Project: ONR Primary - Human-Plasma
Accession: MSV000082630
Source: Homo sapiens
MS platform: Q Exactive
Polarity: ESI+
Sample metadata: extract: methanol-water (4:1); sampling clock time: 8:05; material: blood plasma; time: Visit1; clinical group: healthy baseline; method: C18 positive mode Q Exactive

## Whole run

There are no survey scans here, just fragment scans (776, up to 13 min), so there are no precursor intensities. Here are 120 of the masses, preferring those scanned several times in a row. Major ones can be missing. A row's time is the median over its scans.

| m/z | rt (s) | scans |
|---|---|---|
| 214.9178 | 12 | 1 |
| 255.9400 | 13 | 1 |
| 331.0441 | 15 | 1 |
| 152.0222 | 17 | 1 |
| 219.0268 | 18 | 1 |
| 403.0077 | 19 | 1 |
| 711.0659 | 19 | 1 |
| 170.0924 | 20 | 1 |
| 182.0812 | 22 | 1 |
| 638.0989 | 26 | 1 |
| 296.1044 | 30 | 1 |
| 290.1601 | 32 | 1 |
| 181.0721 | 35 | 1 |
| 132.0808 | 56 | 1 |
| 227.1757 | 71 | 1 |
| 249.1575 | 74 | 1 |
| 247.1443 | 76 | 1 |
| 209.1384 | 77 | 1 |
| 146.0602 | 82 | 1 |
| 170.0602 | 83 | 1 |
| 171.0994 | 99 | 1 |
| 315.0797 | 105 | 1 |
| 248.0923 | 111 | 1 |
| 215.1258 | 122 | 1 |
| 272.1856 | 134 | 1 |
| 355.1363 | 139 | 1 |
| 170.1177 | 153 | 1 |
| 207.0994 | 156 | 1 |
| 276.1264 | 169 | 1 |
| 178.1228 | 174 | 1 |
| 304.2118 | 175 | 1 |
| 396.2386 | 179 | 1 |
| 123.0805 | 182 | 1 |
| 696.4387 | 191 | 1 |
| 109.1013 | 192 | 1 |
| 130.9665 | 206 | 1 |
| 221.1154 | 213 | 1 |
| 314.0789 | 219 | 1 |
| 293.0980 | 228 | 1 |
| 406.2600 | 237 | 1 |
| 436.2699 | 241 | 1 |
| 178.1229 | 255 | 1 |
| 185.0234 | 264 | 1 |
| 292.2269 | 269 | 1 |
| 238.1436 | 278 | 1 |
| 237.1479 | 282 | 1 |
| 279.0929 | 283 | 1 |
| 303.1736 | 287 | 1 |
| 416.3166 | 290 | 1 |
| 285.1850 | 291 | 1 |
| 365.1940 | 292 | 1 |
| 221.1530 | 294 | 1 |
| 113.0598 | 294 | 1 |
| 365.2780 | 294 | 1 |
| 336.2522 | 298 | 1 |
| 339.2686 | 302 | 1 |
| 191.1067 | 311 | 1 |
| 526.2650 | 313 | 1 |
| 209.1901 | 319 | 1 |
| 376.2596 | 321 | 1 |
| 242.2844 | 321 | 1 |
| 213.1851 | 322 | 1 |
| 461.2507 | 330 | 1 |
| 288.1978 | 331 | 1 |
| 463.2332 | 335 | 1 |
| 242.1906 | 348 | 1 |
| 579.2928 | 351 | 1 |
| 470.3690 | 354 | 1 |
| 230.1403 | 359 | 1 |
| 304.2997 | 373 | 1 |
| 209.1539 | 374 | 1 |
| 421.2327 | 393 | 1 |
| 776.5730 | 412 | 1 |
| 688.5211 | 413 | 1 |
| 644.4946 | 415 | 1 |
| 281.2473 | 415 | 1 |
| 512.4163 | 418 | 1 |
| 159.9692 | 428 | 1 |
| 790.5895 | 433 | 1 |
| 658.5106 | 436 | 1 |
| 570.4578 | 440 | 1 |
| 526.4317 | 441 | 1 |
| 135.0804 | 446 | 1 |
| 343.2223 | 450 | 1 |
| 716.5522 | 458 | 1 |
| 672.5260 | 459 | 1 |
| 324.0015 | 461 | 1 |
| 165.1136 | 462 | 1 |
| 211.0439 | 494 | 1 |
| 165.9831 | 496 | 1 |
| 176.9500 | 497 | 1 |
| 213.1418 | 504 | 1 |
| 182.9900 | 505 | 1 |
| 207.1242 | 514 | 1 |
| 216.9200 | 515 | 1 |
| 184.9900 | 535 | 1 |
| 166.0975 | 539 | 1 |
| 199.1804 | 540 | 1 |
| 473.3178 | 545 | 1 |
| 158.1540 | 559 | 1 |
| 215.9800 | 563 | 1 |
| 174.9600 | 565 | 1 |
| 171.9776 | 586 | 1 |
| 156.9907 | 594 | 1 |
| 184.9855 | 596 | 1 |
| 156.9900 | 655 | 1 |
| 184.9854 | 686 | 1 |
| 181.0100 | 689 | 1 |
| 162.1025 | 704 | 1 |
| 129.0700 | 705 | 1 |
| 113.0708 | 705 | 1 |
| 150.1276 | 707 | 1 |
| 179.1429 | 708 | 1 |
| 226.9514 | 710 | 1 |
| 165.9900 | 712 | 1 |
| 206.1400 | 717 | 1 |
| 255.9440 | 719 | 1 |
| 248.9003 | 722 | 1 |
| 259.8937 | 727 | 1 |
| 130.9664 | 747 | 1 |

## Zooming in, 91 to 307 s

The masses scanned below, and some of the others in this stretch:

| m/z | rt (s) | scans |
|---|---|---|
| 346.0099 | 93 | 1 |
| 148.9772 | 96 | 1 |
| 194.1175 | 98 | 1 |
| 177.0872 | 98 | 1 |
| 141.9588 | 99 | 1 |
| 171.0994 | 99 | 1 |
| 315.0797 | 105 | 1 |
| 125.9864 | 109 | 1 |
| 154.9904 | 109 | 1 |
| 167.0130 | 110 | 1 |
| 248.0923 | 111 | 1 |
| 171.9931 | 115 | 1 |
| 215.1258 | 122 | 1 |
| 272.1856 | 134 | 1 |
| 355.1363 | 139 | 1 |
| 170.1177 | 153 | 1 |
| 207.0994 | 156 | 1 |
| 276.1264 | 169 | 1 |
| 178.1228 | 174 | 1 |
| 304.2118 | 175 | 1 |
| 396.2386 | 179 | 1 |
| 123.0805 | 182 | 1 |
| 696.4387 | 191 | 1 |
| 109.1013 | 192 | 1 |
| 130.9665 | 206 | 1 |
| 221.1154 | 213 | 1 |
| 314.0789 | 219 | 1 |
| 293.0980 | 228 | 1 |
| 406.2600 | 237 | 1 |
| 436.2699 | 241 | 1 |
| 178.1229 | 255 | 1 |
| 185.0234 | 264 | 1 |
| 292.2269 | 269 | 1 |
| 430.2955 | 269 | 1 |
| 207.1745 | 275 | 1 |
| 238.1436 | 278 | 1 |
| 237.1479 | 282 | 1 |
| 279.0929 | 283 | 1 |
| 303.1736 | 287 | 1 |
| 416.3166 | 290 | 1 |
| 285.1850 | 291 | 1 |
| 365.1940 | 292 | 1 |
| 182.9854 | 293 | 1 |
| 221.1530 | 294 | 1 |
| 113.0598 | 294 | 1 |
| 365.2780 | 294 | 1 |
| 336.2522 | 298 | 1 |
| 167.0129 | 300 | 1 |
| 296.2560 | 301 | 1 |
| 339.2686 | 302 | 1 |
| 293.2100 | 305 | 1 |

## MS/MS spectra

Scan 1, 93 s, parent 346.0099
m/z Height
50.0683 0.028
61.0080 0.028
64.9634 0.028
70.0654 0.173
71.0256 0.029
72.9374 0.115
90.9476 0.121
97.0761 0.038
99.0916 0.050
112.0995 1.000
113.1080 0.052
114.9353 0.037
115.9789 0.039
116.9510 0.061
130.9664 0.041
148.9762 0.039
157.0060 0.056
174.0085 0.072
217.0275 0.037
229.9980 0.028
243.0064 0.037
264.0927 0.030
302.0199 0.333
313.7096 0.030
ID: Neutral losses: CO2 to 302.0199. Small ions: 99.0916 C5H11N2+, 70.0654 C4H8N+. Possible markers: 70.0654 (proline immonium). Formula: undetermined. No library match.

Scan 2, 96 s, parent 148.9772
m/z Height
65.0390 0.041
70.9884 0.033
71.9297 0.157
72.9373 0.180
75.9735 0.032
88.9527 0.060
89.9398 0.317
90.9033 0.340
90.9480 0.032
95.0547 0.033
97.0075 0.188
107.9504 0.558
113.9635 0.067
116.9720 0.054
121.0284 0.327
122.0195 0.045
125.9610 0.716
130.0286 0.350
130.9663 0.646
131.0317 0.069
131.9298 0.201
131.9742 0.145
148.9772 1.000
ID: Likely inorganic or metal-containing ion.

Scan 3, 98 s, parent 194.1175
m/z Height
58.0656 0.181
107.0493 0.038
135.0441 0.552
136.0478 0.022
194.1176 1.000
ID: [M]+ of C11H16NO2; a weak lead is (4-carboxyphenyl)methyl-trimethylazanium, C[N+](C)(C)Cc1ccc(C(=O)O)cc1 or something close to it.
Possible structures for C11H16NO2 [M]+ (probability): (4-carboxyphenyl)methyl-trimethylazanium, C[N+](C)(C)Cc1ccc(C(=O)O)cc1: 0.40; (3-carboxyphenyl)methyl-trimethylazanium, C[N+](C)(C)Cc1cccc(C(=O)O)c1: 0.06; not listed: 0.54
Annotated peaks: 58.0656 C3H8N+ loss of C8H8O2; 107.0493 C7H7O+ loss of C4H9NO; 135.0441 C8H7O2+ loss of C3H9N; 194.1176 precursor

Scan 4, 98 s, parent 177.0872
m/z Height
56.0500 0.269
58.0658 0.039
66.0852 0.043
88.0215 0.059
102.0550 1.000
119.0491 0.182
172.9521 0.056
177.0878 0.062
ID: [M+H]+ of C6H12N2O4, probably Ethylenediaminediacetic acid, O=C(O)CNCCNCC(=O)O. Class: Carboxylic acids and derivatives.
Possible structures for C6H12N2O4 [M+H]+ (probability): Ethylenediaminediacetic acid, O=C(O)CNCCNCC(=O)O: 0.70; 2-[2-aminoethyl(carboxymethyl)amino]acetic acid, NCCN(CC(=O)O)CC(=O)O: 0.11; not listed: 0.19
Annotated peaks: 56.0500 C3H6N+ loss of C3H7NO4; 102.0550 C4H8NO2+ loss of C2H5NO2; 177.0878 precursor

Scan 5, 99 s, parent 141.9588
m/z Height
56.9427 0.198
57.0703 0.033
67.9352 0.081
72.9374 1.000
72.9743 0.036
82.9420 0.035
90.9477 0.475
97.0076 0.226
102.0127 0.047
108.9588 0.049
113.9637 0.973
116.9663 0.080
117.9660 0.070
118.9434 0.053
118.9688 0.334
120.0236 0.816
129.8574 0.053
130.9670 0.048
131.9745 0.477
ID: Likely inorganic or metal-containing ion.

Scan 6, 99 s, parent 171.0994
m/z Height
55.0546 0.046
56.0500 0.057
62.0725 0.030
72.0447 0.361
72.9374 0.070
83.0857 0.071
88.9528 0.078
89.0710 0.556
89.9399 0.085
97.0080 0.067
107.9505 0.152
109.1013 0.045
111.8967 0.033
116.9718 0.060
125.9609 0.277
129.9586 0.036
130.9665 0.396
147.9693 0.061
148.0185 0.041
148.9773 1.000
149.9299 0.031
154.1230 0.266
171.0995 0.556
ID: Formula: undetermined. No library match.

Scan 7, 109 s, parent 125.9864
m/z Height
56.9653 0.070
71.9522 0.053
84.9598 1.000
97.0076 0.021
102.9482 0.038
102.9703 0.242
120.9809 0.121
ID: Reads as calcium adduct ion (CaC3H4NO2+).

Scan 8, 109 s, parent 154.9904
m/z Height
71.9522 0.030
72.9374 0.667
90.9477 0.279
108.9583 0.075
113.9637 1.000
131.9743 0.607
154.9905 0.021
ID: Likely inorganic or metal-containing ion.

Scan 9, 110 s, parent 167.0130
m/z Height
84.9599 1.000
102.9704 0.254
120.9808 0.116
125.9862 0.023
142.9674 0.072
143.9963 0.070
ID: Likely inorganic or metal-containing ion.

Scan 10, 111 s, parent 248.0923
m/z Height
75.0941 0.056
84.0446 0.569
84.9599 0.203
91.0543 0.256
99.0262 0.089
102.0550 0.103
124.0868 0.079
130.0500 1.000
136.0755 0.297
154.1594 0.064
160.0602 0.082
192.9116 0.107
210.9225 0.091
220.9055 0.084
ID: Ion C13H14NO4+, likely [M+H]+ of C13H13NO4; structure open. Class: Carboxylic acids and derivatives.
Annotated peaks: 84.0446 C4H6NO+ loss of C9H8O3; 91.0543 C7H7+ loss of C6H7NO4; 102.0550 C4H8NO2+ loss of C9H6O2; 130.0500 C5H8NO3+ loss of C8H6O; 136.0755 C8H10NO+ loss of C5H4O3; 160.0602 C6H10NO4+ loss of C7H4

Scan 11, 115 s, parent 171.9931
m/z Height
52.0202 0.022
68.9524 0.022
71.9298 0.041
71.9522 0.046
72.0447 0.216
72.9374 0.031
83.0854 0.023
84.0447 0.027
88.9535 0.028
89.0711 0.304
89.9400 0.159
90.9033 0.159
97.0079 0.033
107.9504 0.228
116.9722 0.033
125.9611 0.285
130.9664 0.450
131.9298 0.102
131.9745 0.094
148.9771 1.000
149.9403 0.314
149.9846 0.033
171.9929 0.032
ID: Likely inorganic or metal-containing ion.

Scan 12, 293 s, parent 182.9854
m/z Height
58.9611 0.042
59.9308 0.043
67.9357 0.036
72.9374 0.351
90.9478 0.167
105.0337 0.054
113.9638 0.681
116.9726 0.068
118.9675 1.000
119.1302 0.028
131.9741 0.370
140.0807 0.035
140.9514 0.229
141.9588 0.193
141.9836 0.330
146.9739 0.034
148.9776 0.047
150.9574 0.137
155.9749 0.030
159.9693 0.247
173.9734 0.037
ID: Likely inorganic or metal-containing ion.

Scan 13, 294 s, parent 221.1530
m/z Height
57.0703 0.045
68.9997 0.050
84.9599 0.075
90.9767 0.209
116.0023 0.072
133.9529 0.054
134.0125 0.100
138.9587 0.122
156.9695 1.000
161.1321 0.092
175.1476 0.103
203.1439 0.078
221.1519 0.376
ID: Ion formula C14H21O2+; adduct and structure open. A better scan would help confirm this. Some main peaks are unassigned, so the spectrum may be mixed.

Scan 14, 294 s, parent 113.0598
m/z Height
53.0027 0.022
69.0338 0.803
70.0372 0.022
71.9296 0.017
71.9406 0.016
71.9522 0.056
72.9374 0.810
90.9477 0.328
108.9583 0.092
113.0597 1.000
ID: Ion formula C6H9O2+; adduct and structure open.

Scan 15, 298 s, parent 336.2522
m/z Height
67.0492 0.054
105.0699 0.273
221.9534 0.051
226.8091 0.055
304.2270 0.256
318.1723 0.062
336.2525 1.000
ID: Tentative composition C20H34NO3+.
Annotated peaks: 105.0699 C8H9+; 304.2270 C19H30NO2+ loss of CH4O; 336.2525 precursor

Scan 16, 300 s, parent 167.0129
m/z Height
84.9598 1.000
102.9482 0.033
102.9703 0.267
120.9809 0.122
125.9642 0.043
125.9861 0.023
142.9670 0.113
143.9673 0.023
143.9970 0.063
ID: Likely inorganic or metal-containing ion.

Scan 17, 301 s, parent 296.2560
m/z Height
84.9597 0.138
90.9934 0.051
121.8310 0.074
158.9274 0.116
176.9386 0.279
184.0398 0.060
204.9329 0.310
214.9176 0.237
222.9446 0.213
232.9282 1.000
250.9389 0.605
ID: Likely inorganic or metal-containing ion.

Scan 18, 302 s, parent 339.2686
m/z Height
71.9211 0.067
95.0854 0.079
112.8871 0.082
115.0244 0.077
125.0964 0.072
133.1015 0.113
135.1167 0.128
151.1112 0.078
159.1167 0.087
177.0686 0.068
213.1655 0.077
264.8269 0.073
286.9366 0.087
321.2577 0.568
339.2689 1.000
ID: Tentative composition C24H35O+.
Possible structures for C24H34O [M+H]+ (probability): CC12CCC3C(CCC4CC(=C5C=CC=C5)CCC43C)C1CCC2O: 0.13; C=C1C(=CC=C2CCCC3(C)C(C(C)=O)CCC23)CC2(CC2)CC1C: 0.05; C=CCC12CCC(C=C)CC1=CCC1C3CCCC(=O)C3(C)CCC12: 0.04; not listed: 0.78
Annotated peaks: 95.0854 C7H11+; 125.0964 C8H13O+; 133.1015 C10H13+; 135.1167 C10H15+; 151.1112 C10H15O+ loss of C14H20; 159.1167 C12H15+ loss of C12H20O; 321.2577 C24H33+ loss of H2O; 339.2689 precursor

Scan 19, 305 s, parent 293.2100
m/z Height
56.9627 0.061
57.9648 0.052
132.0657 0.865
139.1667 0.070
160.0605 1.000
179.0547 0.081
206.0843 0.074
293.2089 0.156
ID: Formula: undetermined. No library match.

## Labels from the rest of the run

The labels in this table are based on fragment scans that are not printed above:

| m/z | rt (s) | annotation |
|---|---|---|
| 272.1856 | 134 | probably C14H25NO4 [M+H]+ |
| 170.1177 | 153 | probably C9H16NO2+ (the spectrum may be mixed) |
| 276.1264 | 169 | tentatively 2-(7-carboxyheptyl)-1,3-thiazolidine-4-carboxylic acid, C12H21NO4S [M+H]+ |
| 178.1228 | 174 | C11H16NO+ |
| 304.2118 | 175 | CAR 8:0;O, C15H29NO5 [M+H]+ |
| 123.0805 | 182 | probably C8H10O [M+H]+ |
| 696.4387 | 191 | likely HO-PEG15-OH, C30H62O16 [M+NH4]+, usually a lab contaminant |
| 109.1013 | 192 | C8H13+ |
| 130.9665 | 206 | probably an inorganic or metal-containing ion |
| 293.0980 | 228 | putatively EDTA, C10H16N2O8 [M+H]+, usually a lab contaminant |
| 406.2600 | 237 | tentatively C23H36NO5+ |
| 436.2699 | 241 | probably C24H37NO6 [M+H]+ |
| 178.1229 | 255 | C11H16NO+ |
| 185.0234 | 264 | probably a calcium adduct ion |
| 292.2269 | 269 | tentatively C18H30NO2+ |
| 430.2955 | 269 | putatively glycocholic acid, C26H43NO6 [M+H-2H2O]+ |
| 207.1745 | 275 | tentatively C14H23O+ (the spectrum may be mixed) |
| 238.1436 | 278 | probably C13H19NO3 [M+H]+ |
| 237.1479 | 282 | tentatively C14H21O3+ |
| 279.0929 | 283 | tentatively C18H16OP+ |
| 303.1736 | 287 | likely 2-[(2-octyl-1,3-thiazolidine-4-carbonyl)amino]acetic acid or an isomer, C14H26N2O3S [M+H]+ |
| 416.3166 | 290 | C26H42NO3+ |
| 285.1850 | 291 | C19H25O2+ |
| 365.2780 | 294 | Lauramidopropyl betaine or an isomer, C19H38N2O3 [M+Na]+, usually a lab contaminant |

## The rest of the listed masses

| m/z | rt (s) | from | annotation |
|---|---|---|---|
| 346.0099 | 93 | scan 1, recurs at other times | unknown (perhaps background, or a peak's tail) |
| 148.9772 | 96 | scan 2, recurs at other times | probably an inorganic or metal-containing ion (perhaps background, or a peak's tail) |
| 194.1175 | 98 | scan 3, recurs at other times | tentatively (4-carboxyphenyl)methyl-trimethylazanium or an isomer, C11H16NO2 [M]+, usually a lab contaminant (perhaps background, or a peak's tail) |
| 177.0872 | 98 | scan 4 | likely Ethylenediaminediacetic acid, C6H12N2O4 [M+H]+ |
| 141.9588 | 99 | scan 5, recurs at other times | probably an inorganic or metal-containing ion (perhaps background, or a peak's tail) |
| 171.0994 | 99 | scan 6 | unknown |
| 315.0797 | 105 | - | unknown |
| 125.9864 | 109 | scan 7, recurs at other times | probably a calcium adduct ion (perhaps background, or a peak's tail) |
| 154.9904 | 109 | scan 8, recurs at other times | probably an inorganic or metal-containing ion (perhaps background, or a peak's tail) |
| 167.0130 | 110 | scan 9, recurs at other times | probably an inorganic or metal-containing ion (perhaps background, or a peak's tail) |
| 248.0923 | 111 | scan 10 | probably C13H13NO4 [M+H]+ |
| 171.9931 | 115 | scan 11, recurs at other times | probably an inorganic or metal-containing ion (perhaps background, or a peak's tail) |
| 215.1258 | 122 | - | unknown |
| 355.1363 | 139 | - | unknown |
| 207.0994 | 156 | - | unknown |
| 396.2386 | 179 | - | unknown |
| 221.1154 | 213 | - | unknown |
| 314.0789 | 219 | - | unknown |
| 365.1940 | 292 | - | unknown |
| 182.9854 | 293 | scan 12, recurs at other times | probably an inorganic or metal-containing ion (perhaps background, or a peak's tail) |
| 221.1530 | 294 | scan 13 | probably C14H21O2+ (the spectrum may be mixed) |
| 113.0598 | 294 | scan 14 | probably C6H9O2+ |
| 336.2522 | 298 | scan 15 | tentatively C20H34NO3+ |
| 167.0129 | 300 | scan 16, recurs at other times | probably an inorganic or metal-containing ion (perhaps background, or a peak's tail) |
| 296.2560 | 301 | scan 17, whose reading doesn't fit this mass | unknown |
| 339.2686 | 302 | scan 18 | tentatively C24H35O+ |
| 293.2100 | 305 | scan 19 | unknown |